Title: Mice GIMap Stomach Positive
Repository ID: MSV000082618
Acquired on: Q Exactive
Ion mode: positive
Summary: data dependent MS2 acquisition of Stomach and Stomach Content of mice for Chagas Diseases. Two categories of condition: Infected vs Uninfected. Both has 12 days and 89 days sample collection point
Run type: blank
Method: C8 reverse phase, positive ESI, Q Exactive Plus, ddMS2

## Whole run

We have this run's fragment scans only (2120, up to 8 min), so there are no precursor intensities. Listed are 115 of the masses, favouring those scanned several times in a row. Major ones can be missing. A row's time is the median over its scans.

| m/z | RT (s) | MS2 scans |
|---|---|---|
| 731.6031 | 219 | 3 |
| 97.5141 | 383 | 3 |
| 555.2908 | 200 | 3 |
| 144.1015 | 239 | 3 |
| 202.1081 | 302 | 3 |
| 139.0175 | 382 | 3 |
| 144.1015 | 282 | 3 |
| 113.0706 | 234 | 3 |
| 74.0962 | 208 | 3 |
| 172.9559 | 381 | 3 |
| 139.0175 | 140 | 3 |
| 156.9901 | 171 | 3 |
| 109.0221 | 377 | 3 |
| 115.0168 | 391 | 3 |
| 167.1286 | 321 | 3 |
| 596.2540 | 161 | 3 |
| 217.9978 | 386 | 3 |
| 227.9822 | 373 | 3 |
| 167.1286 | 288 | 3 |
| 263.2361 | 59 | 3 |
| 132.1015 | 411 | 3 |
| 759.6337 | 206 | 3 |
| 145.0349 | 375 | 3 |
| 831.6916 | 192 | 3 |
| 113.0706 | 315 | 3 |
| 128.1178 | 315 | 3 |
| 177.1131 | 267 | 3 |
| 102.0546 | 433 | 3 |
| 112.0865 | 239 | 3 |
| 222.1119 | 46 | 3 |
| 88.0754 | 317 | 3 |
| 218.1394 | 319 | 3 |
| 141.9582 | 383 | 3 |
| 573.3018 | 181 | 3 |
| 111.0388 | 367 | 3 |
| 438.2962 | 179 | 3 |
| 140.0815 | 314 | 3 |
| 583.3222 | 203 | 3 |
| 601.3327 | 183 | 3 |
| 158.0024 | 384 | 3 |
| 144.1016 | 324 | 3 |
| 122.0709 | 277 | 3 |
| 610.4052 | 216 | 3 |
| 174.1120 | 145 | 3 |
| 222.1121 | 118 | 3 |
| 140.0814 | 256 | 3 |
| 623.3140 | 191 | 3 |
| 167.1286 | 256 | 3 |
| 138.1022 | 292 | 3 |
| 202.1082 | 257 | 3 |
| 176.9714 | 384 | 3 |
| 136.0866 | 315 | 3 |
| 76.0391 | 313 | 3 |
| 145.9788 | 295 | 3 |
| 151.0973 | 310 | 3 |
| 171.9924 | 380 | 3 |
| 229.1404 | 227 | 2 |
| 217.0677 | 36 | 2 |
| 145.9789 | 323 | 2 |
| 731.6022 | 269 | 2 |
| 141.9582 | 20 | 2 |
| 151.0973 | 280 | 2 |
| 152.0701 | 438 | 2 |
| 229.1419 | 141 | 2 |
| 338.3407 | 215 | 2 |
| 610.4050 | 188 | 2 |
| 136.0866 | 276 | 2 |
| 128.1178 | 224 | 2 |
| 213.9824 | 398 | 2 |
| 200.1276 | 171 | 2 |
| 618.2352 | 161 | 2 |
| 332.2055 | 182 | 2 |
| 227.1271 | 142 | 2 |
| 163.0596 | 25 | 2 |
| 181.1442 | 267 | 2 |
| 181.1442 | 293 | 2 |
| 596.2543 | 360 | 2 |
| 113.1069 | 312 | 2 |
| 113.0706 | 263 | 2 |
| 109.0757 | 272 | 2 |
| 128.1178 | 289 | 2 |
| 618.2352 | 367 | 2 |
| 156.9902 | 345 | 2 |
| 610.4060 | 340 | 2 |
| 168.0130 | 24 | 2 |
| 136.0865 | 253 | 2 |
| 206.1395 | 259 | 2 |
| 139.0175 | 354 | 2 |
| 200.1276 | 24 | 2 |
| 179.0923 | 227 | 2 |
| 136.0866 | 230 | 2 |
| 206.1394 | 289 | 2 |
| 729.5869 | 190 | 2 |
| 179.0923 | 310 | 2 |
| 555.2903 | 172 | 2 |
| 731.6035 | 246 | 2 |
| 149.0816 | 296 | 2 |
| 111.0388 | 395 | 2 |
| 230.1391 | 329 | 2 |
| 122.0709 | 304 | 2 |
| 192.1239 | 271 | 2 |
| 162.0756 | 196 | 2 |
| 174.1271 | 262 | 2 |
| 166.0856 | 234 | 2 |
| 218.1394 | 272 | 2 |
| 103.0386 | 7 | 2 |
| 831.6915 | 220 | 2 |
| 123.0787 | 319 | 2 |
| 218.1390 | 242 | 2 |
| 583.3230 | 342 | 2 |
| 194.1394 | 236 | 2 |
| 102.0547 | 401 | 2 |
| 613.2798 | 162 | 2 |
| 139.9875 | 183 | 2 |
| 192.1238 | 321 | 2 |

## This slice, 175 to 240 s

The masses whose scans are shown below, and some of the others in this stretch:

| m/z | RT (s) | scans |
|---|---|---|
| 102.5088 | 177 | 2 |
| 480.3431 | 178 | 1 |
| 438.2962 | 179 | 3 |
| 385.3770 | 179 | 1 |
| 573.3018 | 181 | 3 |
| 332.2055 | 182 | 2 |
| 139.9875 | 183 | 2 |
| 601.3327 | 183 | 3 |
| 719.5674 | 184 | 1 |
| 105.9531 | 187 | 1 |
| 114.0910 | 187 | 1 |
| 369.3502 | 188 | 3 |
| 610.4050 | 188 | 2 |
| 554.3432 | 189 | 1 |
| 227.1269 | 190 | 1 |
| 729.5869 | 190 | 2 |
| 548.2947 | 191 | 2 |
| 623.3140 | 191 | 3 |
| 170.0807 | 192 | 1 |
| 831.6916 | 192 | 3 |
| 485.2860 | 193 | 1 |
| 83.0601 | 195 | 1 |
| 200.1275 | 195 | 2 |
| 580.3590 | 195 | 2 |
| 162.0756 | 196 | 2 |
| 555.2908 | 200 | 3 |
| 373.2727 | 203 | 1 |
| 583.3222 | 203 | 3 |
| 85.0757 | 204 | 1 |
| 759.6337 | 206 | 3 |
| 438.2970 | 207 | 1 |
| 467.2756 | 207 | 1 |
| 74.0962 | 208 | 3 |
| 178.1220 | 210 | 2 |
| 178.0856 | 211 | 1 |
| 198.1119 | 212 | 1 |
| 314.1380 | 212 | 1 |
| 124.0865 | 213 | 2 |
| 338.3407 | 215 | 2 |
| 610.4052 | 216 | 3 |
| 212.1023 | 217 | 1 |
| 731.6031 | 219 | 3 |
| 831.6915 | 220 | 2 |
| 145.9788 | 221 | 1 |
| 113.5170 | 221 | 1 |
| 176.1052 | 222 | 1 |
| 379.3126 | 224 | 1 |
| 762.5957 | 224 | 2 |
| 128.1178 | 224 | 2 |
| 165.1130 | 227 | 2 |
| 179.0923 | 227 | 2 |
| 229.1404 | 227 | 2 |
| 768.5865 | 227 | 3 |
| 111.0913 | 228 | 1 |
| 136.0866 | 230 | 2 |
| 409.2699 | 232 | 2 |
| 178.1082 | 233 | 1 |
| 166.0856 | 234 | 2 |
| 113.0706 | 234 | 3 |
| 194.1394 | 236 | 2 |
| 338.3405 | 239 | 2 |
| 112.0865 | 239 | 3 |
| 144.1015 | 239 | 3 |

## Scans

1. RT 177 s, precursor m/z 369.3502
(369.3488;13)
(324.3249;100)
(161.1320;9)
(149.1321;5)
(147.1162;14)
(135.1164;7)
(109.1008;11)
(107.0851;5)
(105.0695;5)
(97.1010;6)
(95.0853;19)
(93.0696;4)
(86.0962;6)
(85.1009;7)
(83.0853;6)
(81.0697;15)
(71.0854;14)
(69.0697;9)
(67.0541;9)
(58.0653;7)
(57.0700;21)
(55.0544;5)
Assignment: The ion is C27H45+.

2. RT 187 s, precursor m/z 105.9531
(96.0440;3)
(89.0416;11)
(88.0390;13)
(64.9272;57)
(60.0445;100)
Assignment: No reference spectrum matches. Formula: undetermined.

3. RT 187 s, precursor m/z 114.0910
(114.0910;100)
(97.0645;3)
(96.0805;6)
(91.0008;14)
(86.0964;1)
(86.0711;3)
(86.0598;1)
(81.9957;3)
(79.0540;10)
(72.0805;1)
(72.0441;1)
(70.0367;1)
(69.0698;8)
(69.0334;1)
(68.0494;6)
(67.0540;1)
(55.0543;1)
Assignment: The ion is C6H12NO+.
Annotated peaks:
  114.0910 C6H12NO+ precursor
  97.0645 C6H9O+ (NH3 lost)
  96.0805 C6H10N+ (H2O lost)
  86.0964 C5H12N+ (CO lost)
  86.0598 C4H8NO+ (C2H4 lost)
  79.0540 C6H7+ (H2O + NH3 lost)
  72.0805 C4H10N+ (C2H2O lost)
  72.0441 C3H6NO+ (C3H6 lost)
  69.0698 C5H9+ (CH3NO lost)
  68.0494 C4H6N+ (C2H6O lost)
  67.0540 C5H7+ (CH5NO lost)
  55.0543 C4H7+ (C2H5NO lost)

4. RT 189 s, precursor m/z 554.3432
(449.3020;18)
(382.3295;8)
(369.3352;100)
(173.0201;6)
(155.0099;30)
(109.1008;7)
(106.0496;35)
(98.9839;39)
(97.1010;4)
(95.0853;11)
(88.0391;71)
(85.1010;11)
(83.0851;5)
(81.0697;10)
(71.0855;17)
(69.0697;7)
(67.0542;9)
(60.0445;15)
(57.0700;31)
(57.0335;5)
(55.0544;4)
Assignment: [M+H]+ of LPS 20:0, C26H52NO9P.
Annotated peaks:
  449.3020 C23H46O6P+
  382.3295 C23H44NO3+
  369.3352 C23H45O3+
  173.0201 C3H10O6P+
  155.0099 C3H8O5P+
  109.1008 C8H13+
  106.0496 C3H8NO3+
  98.9839 H4O4P+
  97.1010 C7H13+
  95.0853 C7H11+
  88.0391 C3H6NO2+
  85.1010 C6H13+
  83.0851 C6H11+
  81.0697 C6H9+
  71.0855 C5H11+
  69.0697 C5H9+
  67.0542 C5H7+
  60.0445 C2H6NO+
  57.0700 C4H9+
  57.0335 C3H5O+
  55.0544 C4H7+

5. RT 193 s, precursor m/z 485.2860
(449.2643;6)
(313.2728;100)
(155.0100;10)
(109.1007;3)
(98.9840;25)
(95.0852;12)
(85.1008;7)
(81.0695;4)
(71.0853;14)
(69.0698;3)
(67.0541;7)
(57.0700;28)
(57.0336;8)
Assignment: [M+H]+ of LPG 16:0, C22H45O9P.
Annotated peaks:
  449.2643 C22H42O7P+ (2 H2O lost)
  313.2728 C19H37O3+
  155.0100 C3H8O5P+
  98.9840 H4O4P+
  95.0852 C7H11+
  85.1008 C6H13+
  71.0853 C5H11+
  67.0541 C5H7+
  57.0700 C4H9+
  57.0336 C3H5O+

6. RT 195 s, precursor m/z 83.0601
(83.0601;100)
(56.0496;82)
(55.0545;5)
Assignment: The ion is C4H7N2+.
Structure candidates for C4H6N2 [M+H]+, most likely first:
  Fomepizole, Cc1cn[nH]c1, p=16%
  4-methylimidazole, Cc1cnc[nH]1, p=5%
  1-Methylimidazole, Cn1ccnc1, p=5%
  2-Methylimidazole, Cc1ncc[nH]1, p=5%
  none of these, p=69%
Annotated peaks:
  83.0601 C4H7N2+ precursor
  56.0496 C3H6N+ (HCN lost)

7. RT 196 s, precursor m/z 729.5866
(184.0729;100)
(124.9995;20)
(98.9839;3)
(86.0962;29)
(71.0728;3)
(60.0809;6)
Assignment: Lipid: SM 36:2;O2 (C41H81N2O6P, [M+H]+).
Annotated peaks:
  184.0729 C5H15NO4P+
  124.9995 C2H6O4P+
  86.0962 C5H12N+
  60.0809 C3H10N+

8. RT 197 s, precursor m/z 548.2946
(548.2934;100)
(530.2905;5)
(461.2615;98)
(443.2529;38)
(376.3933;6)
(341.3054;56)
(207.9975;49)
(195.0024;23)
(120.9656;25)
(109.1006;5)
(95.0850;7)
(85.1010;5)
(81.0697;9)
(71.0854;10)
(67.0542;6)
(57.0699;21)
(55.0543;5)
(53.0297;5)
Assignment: [M+Na]+ of LPS 18:0, C24H48NO9P.
Annotated peaks:
  548.2934 C24H48NNaO9P+ precursor
  461.2615 C21H43NaO7P+ (C3H5NO2 lost)
  443.2529 C21H41NaO6P+
  207.9975 C3H8NNaO6P+
  195.0024 C3H9NaO6P+
  109.1006 C8H13+
  95.0850 C7H11+
  85.1010 C6H13+
  81.0697 C6H9+
  71.0854 C5H11+
  67.0542 C5H7+
  57.0699 C4H9+
  55.0543 C4H7+

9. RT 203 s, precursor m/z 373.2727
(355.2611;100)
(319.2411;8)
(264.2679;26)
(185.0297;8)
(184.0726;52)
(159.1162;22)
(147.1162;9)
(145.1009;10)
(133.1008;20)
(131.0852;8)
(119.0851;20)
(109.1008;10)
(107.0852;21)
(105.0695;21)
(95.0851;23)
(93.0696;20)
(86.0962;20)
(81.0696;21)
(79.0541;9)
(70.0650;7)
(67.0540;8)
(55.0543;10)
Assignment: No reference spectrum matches. Formula: undetermined. Small ions: 159.1162 C12H15+, 147.1162 C11H15+, 145.1009 C11H13+, 133.1008 C10H13+, 131.0852 C10H11+, 119.0851 C9H11+, 109.1008 C8H13+, 107.0852 C8H11+, 105.0695 C8H9+, 95.0851 C7H11+, 93.0696 C7H9+, 86.0962 C5H12N+, 81.0696 C6H9+, 79.0541 C6H7+, 70.0650 C4H8N+, 67.0540 C5H7+, 55.0543 C4H7+.

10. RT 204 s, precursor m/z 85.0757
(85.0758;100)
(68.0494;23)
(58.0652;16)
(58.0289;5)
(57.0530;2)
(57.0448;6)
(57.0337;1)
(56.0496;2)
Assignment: The ion is C4H9N2+.
Structure candidates for C4H8N2 [M+H]+, most likely first:
  4-aminobutanenitrile, N#CCCCN, p=11%
  2-methylpropane-1,3-diimine, CC(C=N)C=N, p=4%
  none of these, p=85%
Annotated peaks:
  85.0758 C4H9N2+ precursor
  68.0494 C4H6N+ (NH3 lost)
  58.0652 C3H8N+ (HCN lost)
  57.0448 C2H5N2+ (C2H4 lost)
  56.0496 C3H6N+ (CH3N lost)

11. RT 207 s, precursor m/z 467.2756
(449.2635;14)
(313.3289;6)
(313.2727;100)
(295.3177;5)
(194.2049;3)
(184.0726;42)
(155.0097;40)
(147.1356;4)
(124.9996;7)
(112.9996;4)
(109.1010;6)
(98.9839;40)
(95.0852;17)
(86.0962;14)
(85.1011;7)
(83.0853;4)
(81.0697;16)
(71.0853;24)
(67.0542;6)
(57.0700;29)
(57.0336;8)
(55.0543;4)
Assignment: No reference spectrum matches. Formula: undetermined. Small ions: 109.1010 C8H13+, 95.0852 C7H11+, 86.0962 C5H12N+, 85.1011 C6H13+, 81.0697 C6H9+, 71.0853 C5H11+, 67.0542 C5H7+, 57.0700 C4H9+, 57.0336 C3H5O+.

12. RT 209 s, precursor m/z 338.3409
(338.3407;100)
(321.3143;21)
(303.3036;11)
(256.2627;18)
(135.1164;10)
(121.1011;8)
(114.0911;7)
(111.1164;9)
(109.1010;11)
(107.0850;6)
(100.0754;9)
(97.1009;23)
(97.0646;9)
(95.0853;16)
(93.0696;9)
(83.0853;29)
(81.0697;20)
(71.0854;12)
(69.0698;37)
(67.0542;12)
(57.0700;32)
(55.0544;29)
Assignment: Likely formula C22H43NO ([M+H]+, ion C22H44NO+).
Annotated peaks:
  338.3407 C22H44NO+ precursor
  321.3143 C22H41O+ (NH3 lost)
  303.3036 C22H39+ (H2O + NH3 lost)
  256.2627 C16H34NO+ (C6H10 lost)
  135.1164 C10H15+
  121.1011 C9H13+
  114.0911 C6H12NO+
  111.1164 C8H15+
  109.1010 C8H13+
  107.0850 C8H11+
  100.0754 C5H10NO+
  97.1009 C7H13+
  97.0646 C6H9O+
  95.0853 C7H11+
  93.0696 C7H9+
  83.0853 C6H11+
  81.0697 C6H9+
  71.0854 C5H11+
  69.0698 C5H9+
  67.0542 C5H7+
  57.0700 C4H9+
  55.0544 C4H7+

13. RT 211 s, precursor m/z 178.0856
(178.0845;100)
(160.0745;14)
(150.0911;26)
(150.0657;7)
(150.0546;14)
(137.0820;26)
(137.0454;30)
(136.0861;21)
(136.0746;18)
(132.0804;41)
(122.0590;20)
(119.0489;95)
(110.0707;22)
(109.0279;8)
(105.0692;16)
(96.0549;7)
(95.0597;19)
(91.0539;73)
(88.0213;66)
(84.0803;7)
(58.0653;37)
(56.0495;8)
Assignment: The ion is C10H12NO2+.
Structure candidates, most likely first:
  N-Acetyldopamine, CC(=O)NCCc1ccc(O)c(O)c1 as [M+H-H2O]+, p=13%
  CN1CC23CC1C=CC2=CC(=O)O3 as [M+H]+, p=3%
  none of these, p=84%
Annotated peaks:
  178.0845 C10H12NO2+ precursor
  160.0745 C10H10NO+ (H2O lost)
  150.0911 C9H12NO+ (CO lost)
  150.0546 C8H8NO2+ (C2H4 lost)
  136.0746 C8H10NO+ (C2H2O lost)
  132.0804 C9H10N+ (CH2O2 lost)
  122.0590 C7H8NO+ (C3H4O lost)
  119.0489 C8H7O+ (C2H5NO lost)
  109.0279 C6H5O2+ (C4H7N lost)
  105.0692 C8H9+ (C2H3NO2 lost)
  91.0539 C7H7+ (C3H5NO2 lost)
  58.0653 C3H8N+
  56.0495 C3H6N+

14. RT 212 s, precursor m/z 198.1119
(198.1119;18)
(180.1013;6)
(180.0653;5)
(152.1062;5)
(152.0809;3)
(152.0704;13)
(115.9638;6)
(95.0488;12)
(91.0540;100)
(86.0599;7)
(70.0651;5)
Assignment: Likely formula C10H15NO3 ([M+H]+, ion C10H16NO3+).
Structure candidates for C10H15NO3 [M+H]+, most likely first:
  1,7-octadienoylglycine, C=CCCCCC(C=O)=NCC(=O)O, p=7%
  2-[[(2E)-hexa-2,4-dienoyl]amino]butanoic acid, CC=CC=CC(=O)NC(CC)C(=O)O, p=5%
  none of these, p=88%
Annotated peaks:
  198.1119 C10H16NO3+ precursor
  180.1013 C10H14NO2+ (H2O lost)
  152.1062 C9H14NO+ (CH2O2 lost)
  152.0704 C8H10NO2+ (C2H6O lost)
  95.0488 C6H7O+
  91.0540 C7H7+
  86.0599 C4H8NO+
  70.0651 C4H8N+

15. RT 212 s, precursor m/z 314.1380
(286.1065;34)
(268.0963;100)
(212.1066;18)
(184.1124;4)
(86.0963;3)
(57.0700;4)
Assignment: Coumarin 314, CCOC(=O)c1cc2cc3c4c(c2oc1=O)CCCN4CCC3; C18H19NO4, [M+H]+. No standard was run. Likely class: Coumarins and derivatives.
Structure candidates for C18H19NO4 [M+H]+, most likely first:
  Coumarin 314, CCOC(=O)c1cc2cc3c4c(c2oc1=O)CCCN4CCC3, p=90%
  none of these, p=10%
Annotated peaks:
  286.1065 C16H16NO4+ (C2H4 lost)
  268.0963 C16H14NO3+ (C2H6O lost)
  212.1066 C14H14NO+
  184.1124 C13H14N+
  57.0700 C4H9+

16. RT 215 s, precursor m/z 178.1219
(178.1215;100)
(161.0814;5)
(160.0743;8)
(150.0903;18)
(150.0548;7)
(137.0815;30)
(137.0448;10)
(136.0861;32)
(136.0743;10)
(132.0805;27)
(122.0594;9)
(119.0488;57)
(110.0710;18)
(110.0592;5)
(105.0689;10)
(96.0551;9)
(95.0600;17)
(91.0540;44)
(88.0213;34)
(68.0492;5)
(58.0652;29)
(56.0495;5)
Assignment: Likely formula C11H15NO ([M+H]+, ion C11H16NO+).
Annotated peaks:
  178.1215 C11H16NO+ precursor
  150.0903 C9H12NO+ (C2H4 lost)
  132.0805 C9H10N+ (C2H6O lost)
  122.0594 C7H8NO+ (C4H8 lost)
  119.0488 C8H7O+ (C3H9N lost)
  110.0592 C6H8NO+ (C5H8 lost)
  105.0689 C8H9+ (C3H7NO lost)
  91.0540 C7H7+ (C4H9NO lost)
  68.0492 C4H6N+
  58.0652 C3H8N+
  56.0495 C3H6N+

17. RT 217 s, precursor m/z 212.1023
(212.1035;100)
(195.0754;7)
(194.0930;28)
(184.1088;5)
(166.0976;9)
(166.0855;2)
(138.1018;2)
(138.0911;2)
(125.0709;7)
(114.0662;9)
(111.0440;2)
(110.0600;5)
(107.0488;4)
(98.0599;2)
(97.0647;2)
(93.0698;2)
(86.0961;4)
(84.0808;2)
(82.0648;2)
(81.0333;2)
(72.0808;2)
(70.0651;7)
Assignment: The ion is C9H14N3O3+.
Annotated peaks:
  212.1035 C9H14N3O3+ precursor
  195.0754 C9H11N2O3+ (NH3 lost)
  166.0976 C8H12N3O+ (CH2O2 lost)
  138.1018 C7H12N3+ (C2H2O3 lost)
  138.0911 C8H12NO+ (CH2N2O2 lost)
  125.0709 C6H9N2O+ (C3H5NO2 lost)
  114.0662 C4H8N3O+ (C5H6O2 lost)
  111.0440 C6H7O2+
  110.0600 C6H8NO+
  107.0488 C7H7O+
  98.0599 C5H8NO+
  97.0647 C6H9O+
  93.0698 C7H9+
  86.0961 C5H12N+
  84.0808 C5H10N+
  82.0648 C5H8N+
  81.0333 C5H5O+
  72.0808 C4H10N+
  70.0651 C4H8N+

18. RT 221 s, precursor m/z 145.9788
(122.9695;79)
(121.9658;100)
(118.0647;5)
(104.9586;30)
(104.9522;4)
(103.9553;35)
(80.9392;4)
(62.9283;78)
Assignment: Reads as inorganic or metal-containing ion.

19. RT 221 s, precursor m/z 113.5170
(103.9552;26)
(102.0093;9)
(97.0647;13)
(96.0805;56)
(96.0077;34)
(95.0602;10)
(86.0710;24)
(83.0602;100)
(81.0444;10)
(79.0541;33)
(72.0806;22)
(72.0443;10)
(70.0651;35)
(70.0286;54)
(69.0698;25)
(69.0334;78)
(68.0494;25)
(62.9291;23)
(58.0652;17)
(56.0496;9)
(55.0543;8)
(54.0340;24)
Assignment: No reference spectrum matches. Formula: undetermined.

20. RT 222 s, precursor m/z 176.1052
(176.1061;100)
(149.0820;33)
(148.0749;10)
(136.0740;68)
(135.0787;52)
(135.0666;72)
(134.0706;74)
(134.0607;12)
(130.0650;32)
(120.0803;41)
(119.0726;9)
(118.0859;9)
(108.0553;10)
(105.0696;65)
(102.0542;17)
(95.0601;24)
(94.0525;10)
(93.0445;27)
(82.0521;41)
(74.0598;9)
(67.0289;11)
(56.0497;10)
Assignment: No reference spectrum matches. Formula: undetermined. Mass differences fit C2H4 to 148.0749. Small ions: 149.0820 C7H9N4+, 148.0749 C9H10NO+, 135.0666 C6H7N4+, 134.0706 C7H8N3+, 130.0650 C9H8N+, 120.0803 C8H10N+, 108.0553 C5H6N3+, 105.0696 C8H9+, 74.0598 C3H8NO+, 56.0497 C3H6N+. Possible markers: 130.0650 (indole methylene), 120.0803 (phenylalanine immonium).

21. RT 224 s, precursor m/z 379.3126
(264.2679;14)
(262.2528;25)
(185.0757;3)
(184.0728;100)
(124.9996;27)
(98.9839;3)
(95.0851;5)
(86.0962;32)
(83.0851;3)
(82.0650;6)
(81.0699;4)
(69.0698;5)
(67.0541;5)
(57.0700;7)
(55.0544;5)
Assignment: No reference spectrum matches. Formula: undetermined. Small ions: 95.0851 C7H11+, 86.0962 C5H12N+, 82.0650 C5H8N+, 57.0700 C4H9+.

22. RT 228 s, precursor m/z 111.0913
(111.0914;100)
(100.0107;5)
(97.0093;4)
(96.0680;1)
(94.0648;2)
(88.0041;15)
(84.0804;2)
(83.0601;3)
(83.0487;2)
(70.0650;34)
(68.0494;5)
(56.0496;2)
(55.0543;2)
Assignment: The ion is C6H11N2+.
Annotated peaks:
  111.0914 C6H11N2+ precursor
  94.0648 C6H8N+ (NH3 lost)
  84.0804 C5H10N+ (HCN lost)
  83.0601 C4H7N2+ (C2H4 lost)
  70.0650 C4H8N+ (C2H3N lost)
  68.0494 C4H6N+ (C2H5N lost)
  56.0496 C3H6N+ (C3H5N lost)
  55.0543 C4H7+ (C2H4N2 lost)

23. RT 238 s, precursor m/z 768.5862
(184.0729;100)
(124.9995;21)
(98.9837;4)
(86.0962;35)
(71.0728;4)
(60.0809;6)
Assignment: ether phosphatidylcholine; PC O-36:4; C44H82NO7P; [M+H]+.
Annotated peaks:
  184.0729 C5H15NO4P+
  124.9995 C2H6O4P+
  98.9837 H4O4P+
  86.0962 C5H12N+
  60.0809 C3H10N+

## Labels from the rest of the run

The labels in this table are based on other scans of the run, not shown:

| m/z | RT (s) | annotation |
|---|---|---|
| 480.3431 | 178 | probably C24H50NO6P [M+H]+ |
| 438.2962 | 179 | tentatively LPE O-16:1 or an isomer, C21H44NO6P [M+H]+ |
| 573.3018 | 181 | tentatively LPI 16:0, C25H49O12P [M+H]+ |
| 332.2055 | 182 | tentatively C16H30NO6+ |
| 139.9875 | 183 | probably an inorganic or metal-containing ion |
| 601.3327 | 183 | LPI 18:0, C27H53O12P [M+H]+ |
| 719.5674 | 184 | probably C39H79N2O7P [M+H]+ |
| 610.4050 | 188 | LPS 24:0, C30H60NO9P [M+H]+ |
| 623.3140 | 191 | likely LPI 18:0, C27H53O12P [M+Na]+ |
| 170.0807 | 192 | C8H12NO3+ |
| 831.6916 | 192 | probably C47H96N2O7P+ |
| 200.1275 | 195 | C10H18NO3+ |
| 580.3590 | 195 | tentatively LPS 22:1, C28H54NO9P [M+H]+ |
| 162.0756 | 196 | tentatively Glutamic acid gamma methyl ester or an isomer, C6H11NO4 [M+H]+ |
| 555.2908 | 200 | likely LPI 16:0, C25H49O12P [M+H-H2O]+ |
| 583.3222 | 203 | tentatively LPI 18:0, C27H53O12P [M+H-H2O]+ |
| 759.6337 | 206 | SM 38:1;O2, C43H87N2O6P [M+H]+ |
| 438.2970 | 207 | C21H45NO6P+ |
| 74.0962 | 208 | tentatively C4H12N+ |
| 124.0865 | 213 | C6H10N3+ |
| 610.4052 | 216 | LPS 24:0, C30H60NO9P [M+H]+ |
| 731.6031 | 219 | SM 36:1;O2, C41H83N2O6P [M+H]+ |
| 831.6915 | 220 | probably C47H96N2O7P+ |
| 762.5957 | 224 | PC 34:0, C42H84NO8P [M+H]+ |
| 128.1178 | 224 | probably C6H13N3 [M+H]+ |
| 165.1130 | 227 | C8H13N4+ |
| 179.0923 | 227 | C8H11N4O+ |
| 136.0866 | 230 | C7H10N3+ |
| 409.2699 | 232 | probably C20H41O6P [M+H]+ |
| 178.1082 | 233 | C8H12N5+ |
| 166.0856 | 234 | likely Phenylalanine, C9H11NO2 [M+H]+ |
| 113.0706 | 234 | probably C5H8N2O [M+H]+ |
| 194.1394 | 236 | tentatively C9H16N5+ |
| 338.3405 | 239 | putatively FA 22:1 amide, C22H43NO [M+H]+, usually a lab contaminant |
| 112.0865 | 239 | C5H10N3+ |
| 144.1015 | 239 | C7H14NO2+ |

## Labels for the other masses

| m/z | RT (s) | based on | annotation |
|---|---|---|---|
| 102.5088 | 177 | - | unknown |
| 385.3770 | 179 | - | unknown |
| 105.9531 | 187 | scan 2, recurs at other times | unknown (perhaps background, or a peak's tail) |
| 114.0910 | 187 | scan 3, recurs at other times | C6H12NO+ (perhaps background, or a peak's tail) |
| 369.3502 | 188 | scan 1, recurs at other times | probably C27H45+ (perhaps background, or a peak's tail) |
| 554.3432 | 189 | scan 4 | LPS 20:0, C26H52NO9P [M+H]+ |
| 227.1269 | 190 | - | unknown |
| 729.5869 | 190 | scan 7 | SM 36:2;O2, C41H81N2O6P [M+H]+ |
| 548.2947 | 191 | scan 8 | LPS 18:0, C24H48NO9P [M+Na]+ |
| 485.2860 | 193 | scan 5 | LPG 16:0, C22H45O9P [M+H]+ |
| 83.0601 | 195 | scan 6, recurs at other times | C4H7N2+ (perhaps background, or a peak's tail) |
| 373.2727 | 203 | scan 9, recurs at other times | unknown (perhaps background, or a peak's tail) |
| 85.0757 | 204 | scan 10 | C4H9N2+ |
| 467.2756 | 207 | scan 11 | unknown |
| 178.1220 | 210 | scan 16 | probably C11H15NO [M+H]+ |
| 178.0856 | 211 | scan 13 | C10H12NO2+ |
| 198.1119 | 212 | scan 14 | probably C10H15NO3 [M+H]+ |
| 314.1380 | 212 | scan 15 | Coumarin 314, C18H19NO4 [M+H]+, usually a lab contaminant |
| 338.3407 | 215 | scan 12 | probably C22H43NO [M+H]+ |
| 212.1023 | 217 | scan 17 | C9H14N3O3+ |
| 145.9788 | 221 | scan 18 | probably an inorganic or metal-containing ion |
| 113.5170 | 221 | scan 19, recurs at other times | unknown (perhaps background, or a peak's tail) |
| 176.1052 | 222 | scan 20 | unknown |
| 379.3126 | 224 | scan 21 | unknown |
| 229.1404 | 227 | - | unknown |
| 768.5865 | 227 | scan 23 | PC O-36:4, C44H82NO7P [M+H]+ |
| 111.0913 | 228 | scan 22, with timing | probably [M+H-NH3]+ of the molecule that gives 128.1178 (C6H13N3) |

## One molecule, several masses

- At 224 s, 2 masses probably come from one molecule, C6H13N3: 128.1178 [M+H]+ and 111.0913 [M+H-NH3]+.